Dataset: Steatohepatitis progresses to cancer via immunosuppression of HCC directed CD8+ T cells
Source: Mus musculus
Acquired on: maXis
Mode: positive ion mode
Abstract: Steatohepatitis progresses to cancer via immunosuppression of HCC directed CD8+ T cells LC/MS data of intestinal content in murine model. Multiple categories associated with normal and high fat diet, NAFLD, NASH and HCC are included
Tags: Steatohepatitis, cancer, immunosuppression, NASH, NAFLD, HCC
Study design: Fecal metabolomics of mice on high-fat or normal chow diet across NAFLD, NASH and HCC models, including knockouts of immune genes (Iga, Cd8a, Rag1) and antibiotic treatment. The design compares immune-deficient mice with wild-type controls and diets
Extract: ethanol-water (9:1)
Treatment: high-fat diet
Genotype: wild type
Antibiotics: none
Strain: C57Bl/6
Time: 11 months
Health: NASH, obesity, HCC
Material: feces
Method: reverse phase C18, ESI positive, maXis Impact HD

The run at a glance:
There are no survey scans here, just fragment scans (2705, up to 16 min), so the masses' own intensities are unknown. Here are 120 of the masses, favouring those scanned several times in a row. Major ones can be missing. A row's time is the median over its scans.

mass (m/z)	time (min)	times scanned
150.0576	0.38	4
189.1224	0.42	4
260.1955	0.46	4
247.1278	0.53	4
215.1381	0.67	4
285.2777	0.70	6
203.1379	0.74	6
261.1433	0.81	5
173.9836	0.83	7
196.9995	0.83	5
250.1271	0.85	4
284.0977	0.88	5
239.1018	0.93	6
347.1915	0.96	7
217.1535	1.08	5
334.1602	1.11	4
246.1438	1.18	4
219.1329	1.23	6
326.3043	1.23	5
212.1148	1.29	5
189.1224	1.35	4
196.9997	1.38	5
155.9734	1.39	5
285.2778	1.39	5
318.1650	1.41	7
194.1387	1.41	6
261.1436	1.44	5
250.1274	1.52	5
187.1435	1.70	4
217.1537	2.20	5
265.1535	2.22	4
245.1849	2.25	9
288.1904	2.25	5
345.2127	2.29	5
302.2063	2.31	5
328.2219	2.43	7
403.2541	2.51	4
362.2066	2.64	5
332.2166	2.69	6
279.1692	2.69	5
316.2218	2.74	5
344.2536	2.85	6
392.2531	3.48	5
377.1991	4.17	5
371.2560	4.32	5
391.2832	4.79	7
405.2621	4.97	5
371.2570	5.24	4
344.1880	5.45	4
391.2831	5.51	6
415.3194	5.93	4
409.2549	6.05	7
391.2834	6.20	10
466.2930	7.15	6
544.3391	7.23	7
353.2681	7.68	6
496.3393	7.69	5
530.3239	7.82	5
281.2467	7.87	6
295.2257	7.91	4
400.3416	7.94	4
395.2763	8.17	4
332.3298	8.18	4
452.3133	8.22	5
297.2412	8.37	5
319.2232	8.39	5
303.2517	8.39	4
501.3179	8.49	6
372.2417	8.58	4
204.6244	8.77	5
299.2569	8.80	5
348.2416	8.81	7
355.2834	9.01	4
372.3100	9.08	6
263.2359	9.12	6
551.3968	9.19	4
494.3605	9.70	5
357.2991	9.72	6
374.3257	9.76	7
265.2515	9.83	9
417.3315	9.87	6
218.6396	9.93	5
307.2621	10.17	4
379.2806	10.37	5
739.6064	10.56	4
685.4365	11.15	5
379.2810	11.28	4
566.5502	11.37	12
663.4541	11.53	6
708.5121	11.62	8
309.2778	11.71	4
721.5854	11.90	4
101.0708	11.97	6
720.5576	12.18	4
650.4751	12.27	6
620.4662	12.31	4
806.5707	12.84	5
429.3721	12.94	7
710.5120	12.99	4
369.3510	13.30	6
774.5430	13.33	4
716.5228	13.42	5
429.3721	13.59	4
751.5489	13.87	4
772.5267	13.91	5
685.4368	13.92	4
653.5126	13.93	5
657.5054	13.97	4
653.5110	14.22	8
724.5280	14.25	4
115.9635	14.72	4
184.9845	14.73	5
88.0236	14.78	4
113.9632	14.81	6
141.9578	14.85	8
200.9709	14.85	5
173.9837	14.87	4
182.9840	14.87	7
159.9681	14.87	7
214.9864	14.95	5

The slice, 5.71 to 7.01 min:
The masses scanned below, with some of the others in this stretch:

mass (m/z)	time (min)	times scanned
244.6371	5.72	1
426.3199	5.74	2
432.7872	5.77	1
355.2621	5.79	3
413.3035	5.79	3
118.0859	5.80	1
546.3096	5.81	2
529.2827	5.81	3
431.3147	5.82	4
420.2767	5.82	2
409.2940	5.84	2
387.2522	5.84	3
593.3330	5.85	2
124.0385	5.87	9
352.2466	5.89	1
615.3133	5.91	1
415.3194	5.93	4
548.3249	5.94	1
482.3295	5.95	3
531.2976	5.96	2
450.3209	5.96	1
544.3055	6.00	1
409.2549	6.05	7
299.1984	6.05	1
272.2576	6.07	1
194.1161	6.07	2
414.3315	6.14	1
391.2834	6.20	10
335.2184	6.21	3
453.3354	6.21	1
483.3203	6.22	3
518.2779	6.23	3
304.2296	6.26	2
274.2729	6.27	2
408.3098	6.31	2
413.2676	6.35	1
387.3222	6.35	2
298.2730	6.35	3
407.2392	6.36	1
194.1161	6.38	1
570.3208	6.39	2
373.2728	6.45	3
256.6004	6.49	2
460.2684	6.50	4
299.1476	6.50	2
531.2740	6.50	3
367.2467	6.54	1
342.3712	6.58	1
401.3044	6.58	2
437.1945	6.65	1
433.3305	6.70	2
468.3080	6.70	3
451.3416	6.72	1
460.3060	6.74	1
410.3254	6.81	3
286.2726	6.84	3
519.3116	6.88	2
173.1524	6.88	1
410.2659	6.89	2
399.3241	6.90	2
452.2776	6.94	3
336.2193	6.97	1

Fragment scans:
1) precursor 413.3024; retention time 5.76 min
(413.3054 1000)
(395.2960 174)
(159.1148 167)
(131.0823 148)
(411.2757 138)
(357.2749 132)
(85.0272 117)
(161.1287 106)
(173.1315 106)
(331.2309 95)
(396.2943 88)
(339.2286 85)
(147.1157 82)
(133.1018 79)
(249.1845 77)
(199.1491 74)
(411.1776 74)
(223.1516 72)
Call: Ion formula probably C27H41O3+.

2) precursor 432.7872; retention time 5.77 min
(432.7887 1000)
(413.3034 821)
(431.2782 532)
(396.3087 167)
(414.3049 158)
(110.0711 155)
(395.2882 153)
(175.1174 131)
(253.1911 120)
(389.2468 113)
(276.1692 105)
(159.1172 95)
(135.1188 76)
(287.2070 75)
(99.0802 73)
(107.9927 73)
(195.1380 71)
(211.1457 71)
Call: Low-mass fragments fit 159.1172 C12H15+.

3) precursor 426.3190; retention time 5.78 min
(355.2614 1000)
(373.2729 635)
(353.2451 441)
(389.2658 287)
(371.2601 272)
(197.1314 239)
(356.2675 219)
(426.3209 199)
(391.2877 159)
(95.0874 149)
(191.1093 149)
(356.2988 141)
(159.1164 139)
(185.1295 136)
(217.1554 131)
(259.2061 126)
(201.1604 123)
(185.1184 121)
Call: Tentatively cholic acid, CC(CCC(=O)O)C1CCC2C3C(O)CC4CC(O)CCC4(C)C3CC(O)C12C or a related isomer (C24H40O5, [M+NH4]+).

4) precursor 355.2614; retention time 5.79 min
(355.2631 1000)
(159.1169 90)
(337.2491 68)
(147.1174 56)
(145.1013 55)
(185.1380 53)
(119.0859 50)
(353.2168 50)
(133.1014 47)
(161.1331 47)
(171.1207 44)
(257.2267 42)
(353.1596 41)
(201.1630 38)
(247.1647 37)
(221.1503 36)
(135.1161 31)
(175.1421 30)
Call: Ion formula probably C24H35O2+.

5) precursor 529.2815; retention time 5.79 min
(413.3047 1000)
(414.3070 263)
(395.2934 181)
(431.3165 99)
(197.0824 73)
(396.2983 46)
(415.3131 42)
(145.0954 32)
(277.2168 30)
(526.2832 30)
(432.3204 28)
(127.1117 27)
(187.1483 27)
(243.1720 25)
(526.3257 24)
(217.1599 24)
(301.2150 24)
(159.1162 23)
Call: Ion formula probably C27H45O8S+. Confidence 0.66.
Peak formulas, by exact mass:
197.0824: C7H17O4S+
413.3047: C24H45O3S+
431.3165: C27H43O4+ (loss of H2O4S)

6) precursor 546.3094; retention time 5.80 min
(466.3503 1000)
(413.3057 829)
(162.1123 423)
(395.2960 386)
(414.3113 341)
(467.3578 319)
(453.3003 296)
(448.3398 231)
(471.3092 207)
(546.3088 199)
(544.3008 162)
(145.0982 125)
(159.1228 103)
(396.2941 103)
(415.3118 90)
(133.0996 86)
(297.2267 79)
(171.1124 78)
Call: Ion formula probably C27H48NO8S+. Another ion of the same compound would help confirm this. Confidence 0.52.
Peak formulas, by exact mass:
162.1123: C7H16NO3+
395.2960: C24H43O2S+
413.3057: C24H45O3S+
448.3398: C27H46NO4+ (loss of H2O4S)
453.3003: C26H45O4S+ (loss of CH3NO4)
466.3503: C27H48NO5+ (loss of SO3)
471.3092: C26H47O5S+ (loss of CHNO3)
546.3088: precursor

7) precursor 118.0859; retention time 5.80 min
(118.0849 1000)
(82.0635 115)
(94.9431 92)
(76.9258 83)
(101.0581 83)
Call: Ion formula probably C5H12NO2+. A better scan would help confirm this.

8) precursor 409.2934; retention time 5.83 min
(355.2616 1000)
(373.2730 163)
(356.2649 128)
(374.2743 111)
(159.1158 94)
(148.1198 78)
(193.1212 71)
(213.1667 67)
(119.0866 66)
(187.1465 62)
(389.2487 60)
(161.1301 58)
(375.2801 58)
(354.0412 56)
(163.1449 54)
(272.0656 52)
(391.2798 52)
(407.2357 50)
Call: Likely formula C24H40O5 ([M+H]+, ion C24H41O5+). Confidence 0.78.
Structure candidates for C24H40O5 [M+H]+, most likely first:
Muricholic acid, CC(CCC(=O)O)C1CCC2C3C(O)C(O)C4CC(O)CCC4(C)C3CCC12C 0.07
cholic acid, CC(CCC(=O)O)C1CCC2C3C(O)CC4CC(O)CCC4(C)C3CC(O)C12C 0.04
other 0.89
Peak formulas, by exact mass:
159.1158: C12H15+
187.1465: C14H19+
193.1212: C12H17O2+
355.2616: C24H35O2+ (loss of 3 H2O)
373.2730: C24H37O3+ (loss of 2 H2O)

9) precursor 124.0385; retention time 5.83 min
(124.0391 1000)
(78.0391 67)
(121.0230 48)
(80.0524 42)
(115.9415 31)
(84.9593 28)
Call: Ion formula probably C6H6NO2+.

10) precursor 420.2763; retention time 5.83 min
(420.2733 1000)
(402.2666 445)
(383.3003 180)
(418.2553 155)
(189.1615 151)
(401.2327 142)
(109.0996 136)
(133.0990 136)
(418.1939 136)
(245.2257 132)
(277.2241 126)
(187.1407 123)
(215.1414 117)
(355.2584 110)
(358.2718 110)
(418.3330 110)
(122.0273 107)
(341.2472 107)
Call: Ion formula probably C24H38NO5+. A better scan would help confirm this.

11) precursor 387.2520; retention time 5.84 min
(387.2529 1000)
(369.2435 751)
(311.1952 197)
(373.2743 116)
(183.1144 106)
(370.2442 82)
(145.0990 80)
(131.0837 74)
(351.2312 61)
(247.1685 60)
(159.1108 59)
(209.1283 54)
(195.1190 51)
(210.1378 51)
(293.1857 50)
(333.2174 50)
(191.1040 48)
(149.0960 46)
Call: Ion formula probably C24H35O4+. A better scan would help confirm this. Confidence 0.78.
Structure candidates for C24H34O4 [M+H]+, most likely first:
CC(CCC=CCCC=Cc1ccccc1)CC1(C)CC(C)(CC(=O)O)OO1 0.16
CCCCC1OC1CCC=CC=CC1CC=CCCCCCC(=C=O)C(=O)O1 0.03
other 0.81
Peak formulas, by exact mass:
149.0960: C10H13O+
247.1685: C16H23O2+
351.2312: C24H31O2+ (loss of 2 H2O)
369.2435: C24H33O3+ (loss of H2O)
387.2529: precursor

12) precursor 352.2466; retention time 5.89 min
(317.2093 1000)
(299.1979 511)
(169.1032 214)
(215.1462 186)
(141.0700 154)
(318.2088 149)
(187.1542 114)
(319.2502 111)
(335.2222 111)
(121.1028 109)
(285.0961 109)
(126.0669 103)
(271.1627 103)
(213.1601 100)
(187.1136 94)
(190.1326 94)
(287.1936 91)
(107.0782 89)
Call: Ion formula probably C20H34NO4+. Confidence 0.84.
Peak formulas, by exact mass:
141.0700: C11H9+
299.1979: C20H27O2+ (loss of 2 H2O + NH3)
317.2093: C20H29O3+ (loss of H2O + NH3)
335.2222: C20H31O4+ (loss of NH3)

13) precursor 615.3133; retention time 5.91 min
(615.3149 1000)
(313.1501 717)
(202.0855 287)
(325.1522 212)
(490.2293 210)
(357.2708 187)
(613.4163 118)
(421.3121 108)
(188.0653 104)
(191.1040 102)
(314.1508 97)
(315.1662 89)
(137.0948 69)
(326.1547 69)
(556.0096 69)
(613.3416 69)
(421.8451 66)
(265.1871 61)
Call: Ion formula probably C33H44N4NaO6+. Confidence 0.68. Likely class: Tetrapyrroles and derivatives.
Structure candidates for C33H44N4O6 [M+Na]+, most likely first:
Urobilinogen, CCC1=C(C)C(Cc2[nH]c(Cc3[nH]c(CC4NC(=O)C(C)=C4CC)c(C)c3CCC(=O)O)c(CCC(=O)O)c2C)NC1=O 0.46
other 0.54
Peak formulas, by exact mass:
137.0948: C9H13O+
188.0653: C6H10N3O4+
191.1040: C10H16NaO2+
202.0855: C12H12NO2+
615.3149: precursor

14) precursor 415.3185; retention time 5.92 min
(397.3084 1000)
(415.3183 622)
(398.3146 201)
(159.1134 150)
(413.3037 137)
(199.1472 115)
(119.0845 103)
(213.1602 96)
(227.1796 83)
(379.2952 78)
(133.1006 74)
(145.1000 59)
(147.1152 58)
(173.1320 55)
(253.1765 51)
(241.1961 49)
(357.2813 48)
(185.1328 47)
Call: Ion formula C27H43O3+; adduct and structure open. Confidence 1.00.
Peak formulas, by exact mass:
119.0845: C9H11+
133.1006: C10H13+
145.1000: C11H13+
173.1320: C13H17+
185.1328: C14H17+
199.1472: C15H19+
227.1796: C17H23+
241.1961: C18H25+
397.3084: C27H41O2+ (loss of H2O)
415.3183: precursor

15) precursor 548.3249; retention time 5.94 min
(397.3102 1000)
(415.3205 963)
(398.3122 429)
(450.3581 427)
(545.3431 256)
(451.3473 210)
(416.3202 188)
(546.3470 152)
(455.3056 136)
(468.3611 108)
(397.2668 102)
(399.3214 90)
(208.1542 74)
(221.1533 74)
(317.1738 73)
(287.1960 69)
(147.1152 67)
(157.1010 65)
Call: Ion formula probably C27H50NO8S+. Confidence 0.55.
Peak formulas, by exact mass:
147.1152: C11H15+
157.1010: C12H13+
208.1542: C9H22NO4+
221.1533: C14H21O2+
397.3102: C24H45O2S+
415.3205: C24H47O3S+
416.3202: C23H46NO3S+
450.3581: C27H48NO4+ (loss of H2O4S)

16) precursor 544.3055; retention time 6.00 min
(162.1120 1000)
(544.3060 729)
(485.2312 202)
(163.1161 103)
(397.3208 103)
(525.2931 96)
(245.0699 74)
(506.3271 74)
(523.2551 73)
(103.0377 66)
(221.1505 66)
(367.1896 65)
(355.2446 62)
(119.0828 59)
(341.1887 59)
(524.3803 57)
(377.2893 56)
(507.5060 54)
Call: Losses from the precursor: C3H9N to 485.2312. Low-mass fragments fit 103.0377 C4H7O3+.

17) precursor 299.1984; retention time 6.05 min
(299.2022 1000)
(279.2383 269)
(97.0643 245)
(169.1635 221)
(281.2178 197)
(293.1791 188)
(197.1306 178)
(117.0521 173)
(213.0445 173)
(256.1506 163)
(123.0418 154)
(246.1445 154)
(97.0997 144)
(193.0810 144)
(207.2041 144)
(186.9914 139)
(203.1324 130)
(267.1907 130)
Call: Ion formula probably C20H27O2+. A better scan would help confirm this. Some main peaks are unassigned, so the spectrum may be mixed.

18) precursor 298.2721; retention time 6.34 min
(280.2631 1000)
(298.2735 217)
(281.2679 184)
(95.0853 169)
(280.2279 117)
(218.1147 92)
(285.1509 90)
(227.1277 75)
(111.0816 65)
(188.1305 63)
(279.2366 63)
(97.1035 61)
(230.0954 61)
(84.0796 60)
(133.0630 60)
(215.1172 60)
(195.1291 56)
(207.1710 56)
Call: Ion formula C18H36NO2+; adduct and structure open. Confidence 0.98.
Peak formulas, by exact mass:
84.0796: C5H10N+
95.0853: C7H11+
280.2631: C18H34NO+ (loss of H2O)
298.2735: precursor

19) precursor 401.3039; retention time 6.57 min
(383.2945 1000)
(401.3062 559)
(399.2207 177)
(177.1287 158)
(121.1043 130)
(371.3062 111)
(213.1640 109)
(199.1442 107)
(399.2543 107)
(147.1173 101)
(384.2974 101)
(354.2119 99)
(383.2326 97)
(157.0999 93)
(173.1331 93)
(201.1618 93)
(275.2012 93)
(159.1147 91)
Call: Ion formula C26H41O3+; adduct and structure open. Confidence 0.98.
Peak formulas, by exact mass:
147.1173: C11H15+
157.0999: C12H13+
173.1331: C13H17+
201.1618: C15H21+
213.1640: C16H21+
275.2012: C18H27O2+
383.2945: C26H39O2+ (loss of H2O)
401.3062: precursor

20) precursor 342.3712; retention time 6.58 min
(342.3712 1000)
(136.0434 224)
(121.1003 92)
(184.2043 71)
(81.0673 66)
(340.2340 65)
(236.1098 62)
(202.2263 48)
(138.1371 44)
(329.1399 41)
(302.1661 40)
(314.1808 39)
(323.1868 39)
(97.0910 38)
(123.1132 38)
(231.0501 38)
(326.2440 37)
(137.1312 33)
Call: Ion formula probably C22H48NO+. A better scan would help confirm this.

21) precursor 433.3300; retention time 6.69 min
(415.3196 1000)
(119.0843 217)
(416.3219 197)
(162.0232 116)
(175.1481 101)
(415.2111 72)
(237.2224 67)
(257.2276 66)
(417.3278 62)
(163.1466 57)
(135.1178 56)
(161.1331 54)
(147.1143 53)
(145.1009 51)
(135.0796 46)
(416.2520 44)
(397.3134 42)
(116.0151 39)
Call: Ion formula C27H45O4+; adduct and structure open. Confidence 0.99. Likely class: Steroids and steroid derivatives.
Peak formulas, by exact mass:
119.0843: C9H11+
135.0796: C9H11O+
145.1009: C11H13+
161.1331: C12H17+
163.1466: C12H19+
175.1481: C13H19+
237.2224: C16H29O+
257.2276: C19H29+
415.3196: C27H43O3+ (loss of H2O)

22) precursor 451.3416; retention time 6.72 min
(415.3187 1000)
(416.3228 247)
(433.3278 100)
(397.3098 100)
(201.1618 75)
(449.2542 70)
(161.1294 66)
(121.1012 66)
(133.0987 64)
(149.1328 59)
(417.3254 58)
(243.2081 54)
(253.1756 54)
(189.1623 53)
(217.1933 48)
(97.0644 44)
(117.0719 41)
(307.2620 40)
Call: Ion formula C27H47O5+; adduct and structure open. Confidence 0.94.
Peak formulas, by exact mass:
97.0644: C6H9O+
121.1012: C9H13+
149.1328: C11H17+
189.1623: C14H21+
201.1618: C15H21+
217.1933: C16H25+
307.2620: C20H35O2+
397.3098: C27H41O2+ (loss of 3 H2O)
415.3187: C27H43O3+ (loss of 2 H2O)
433.3278: C27H45O4+ (loss of H2O)

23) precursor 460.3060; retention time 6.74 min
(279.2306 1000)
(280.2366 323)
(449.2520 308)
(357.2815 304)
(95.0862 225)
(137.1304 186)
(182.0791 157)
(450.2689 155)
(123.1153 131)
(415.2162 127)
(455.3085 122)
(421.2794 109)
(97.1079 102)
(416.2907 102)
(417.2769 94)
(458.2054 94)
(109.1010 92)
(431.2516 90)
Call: Low-mass fragments fit 109.1010 C8H13+, 95.0862 C7H11+.

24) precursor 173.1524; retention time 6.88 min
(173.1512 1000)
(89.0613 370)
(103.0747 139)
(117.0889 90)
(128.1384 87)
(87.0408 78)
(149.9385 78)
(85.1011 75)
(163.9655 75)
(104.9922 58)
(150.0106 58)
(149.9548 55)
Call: Losses from the precursor: C4H8 to 117.0889. Low-mass fragments fit 85.1011 C6H13+.

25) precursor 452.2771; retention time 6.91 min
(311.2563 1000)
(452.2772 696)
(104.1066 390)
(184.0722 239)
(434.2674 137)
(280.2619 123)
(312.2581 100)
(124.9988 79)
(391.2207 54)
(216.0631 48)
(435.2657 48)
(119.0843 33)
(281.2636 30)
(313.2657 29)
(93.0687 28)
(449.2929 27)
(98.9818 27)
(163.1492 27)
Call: Ion formula C21H43NO7P+; adduct and structure open. Confidence 1.00.
Peak formulas, by exact mass:
104.1066: C5H14NO+
124.9988: C2H6O4P+
184.0722: C5H15NO4P+
216.0631: C5H15NO6P+
280.2619: C18H34NO+
311.2563: C19H35O3+
391.2207: C19H36O6P+ (loss of C2H7NO)
434.2674: C21H41NO6P+ (loss of H2O)
452.2772: precursor

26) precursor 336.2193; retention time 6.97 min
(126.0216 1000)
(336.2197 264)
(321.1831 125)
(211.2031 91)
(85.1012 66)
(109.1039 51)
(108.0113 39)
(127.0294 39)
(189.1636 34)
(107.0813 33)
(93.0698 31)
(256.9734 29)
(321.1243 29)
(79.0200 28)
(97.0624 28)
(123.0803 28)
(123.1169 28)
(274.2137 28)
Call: Likely formula C16H33NO4S ([M+H]+, ion C16H34NO4S+). Confidence 0.80. Likely class: Fatty Acyls.
Structure candidates for C16H33NO4S [M+H]+, most likely first:
N-tetradecanoyl-taurine, CCCCCCCCCCCCCC(=O)NCCS(=O)(=O)O 0.43
other 0.57
Peak formulas, by exact mass:
85.1012: C6H13+
126.0216: C2H8NO3S+
336.2197: precursor

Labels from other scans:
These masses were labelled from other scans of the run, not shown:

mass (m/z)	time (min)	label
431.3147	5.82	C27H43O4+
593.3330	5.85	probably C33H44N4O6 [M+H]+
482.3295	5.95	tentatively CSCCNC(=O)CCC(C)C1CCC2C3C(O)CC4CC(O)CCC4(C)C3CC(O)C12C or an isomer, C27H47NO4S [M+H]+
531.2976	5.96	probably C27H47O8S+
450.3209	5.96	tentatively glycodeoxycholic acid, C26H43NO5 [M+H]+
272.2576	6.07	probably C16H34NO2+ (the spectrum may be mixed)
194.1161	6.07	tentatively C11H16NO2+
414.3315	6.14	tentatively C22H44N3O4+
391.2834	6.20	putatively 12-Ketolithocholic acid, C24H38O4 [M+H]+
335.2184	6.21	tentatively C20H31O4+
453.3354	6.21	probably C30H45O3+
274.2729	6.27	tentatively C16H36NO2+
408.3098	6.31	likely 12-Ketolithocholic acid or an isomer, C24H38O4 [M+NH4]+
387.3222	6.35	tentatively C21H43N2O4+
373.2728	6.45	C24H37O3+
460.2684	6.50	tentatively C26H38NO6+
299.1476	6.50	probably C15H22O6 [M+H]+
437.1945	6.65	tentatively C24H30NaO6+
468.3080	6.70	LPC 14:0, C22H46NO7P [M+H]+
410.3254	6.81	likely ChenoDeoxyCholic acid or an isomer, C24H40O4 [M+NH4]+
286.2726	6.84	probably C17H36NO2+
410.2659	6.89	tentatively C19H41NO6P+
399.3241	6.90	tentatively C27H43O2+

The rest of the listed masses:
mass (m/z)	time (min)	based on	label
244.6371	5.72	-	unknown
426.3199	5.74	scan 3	tentatively cholic acid or an isomer, C24H40O5 [M+NH4]+
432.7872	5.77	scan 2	unknown
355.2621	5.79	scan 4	tentatively C24H35O2+
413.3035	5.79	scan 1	tentatively C27H41O3+
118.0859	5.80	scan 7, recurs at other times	tentatively C5H12NO2+ (perhaps background, or a peak's tail)
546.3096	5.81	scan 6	tentatively C27H48NO8S+
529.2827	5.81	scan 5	tentatively C27H45O8S+
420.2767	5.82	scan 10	tentatively C24H38NO5+
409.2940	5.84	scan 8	probably C24H40O5 [M+H]+
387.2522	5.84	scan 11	tentatively C24H35O4+
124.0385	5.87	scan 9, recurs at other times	tentatively C6H6NO2+ (perhaps background, or a peak's tail)
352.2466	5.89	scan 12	tentatively C20H34NO4+
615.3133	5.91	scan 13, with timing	probably [M+Na]+ of the molecule that gives 593.3330 (C33H44N4O6)
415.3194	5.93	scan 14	C27H43O3+
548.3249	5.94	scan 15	tentatively C27H50NO8S+
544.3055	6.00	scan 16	unknown
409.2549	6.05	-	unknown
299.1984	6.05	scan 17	tentatively C20H27O2+ (the spectrum may be mixed)
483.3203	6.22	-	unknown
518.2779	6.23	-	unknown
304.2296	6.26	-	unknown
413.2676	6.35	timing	probably [M+Na]+ of the molecule that gives 408.3098 (likely 12-Ketolithocholic acid or an isomer)
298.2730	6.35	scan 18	C18H36NO2+
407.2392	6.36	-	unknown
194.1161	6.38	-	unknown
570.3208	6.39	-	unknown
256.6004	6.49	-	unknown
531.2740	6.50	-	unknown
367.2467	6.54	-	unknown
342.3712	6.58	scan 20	tentatively C22H48NO+
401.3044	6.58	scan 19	C26H41O3+
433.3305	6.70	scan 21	C27H45O4+
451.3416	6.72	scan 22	C27H47O5+
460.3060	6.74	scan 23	unknown
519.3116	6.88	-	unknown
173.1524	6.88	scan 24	unknown
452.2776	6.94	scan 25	C21H43NO7P+
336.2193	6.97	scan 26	probably C16H33NO4S [M+H]+

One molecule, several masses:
- At 5.85 min, 2 masses probably come from one molecule, C33H44N4O6: 593.3330 [M+H]+ and 615.3133 [M+Na]+.
- At 6.31 min, 2 masses probably come from one molecule, likely 12-Ketolithocholic acid or an isomer (C24H38O4): 408.3098 [M+NH4]+ and 413.2676 [M+Na]+.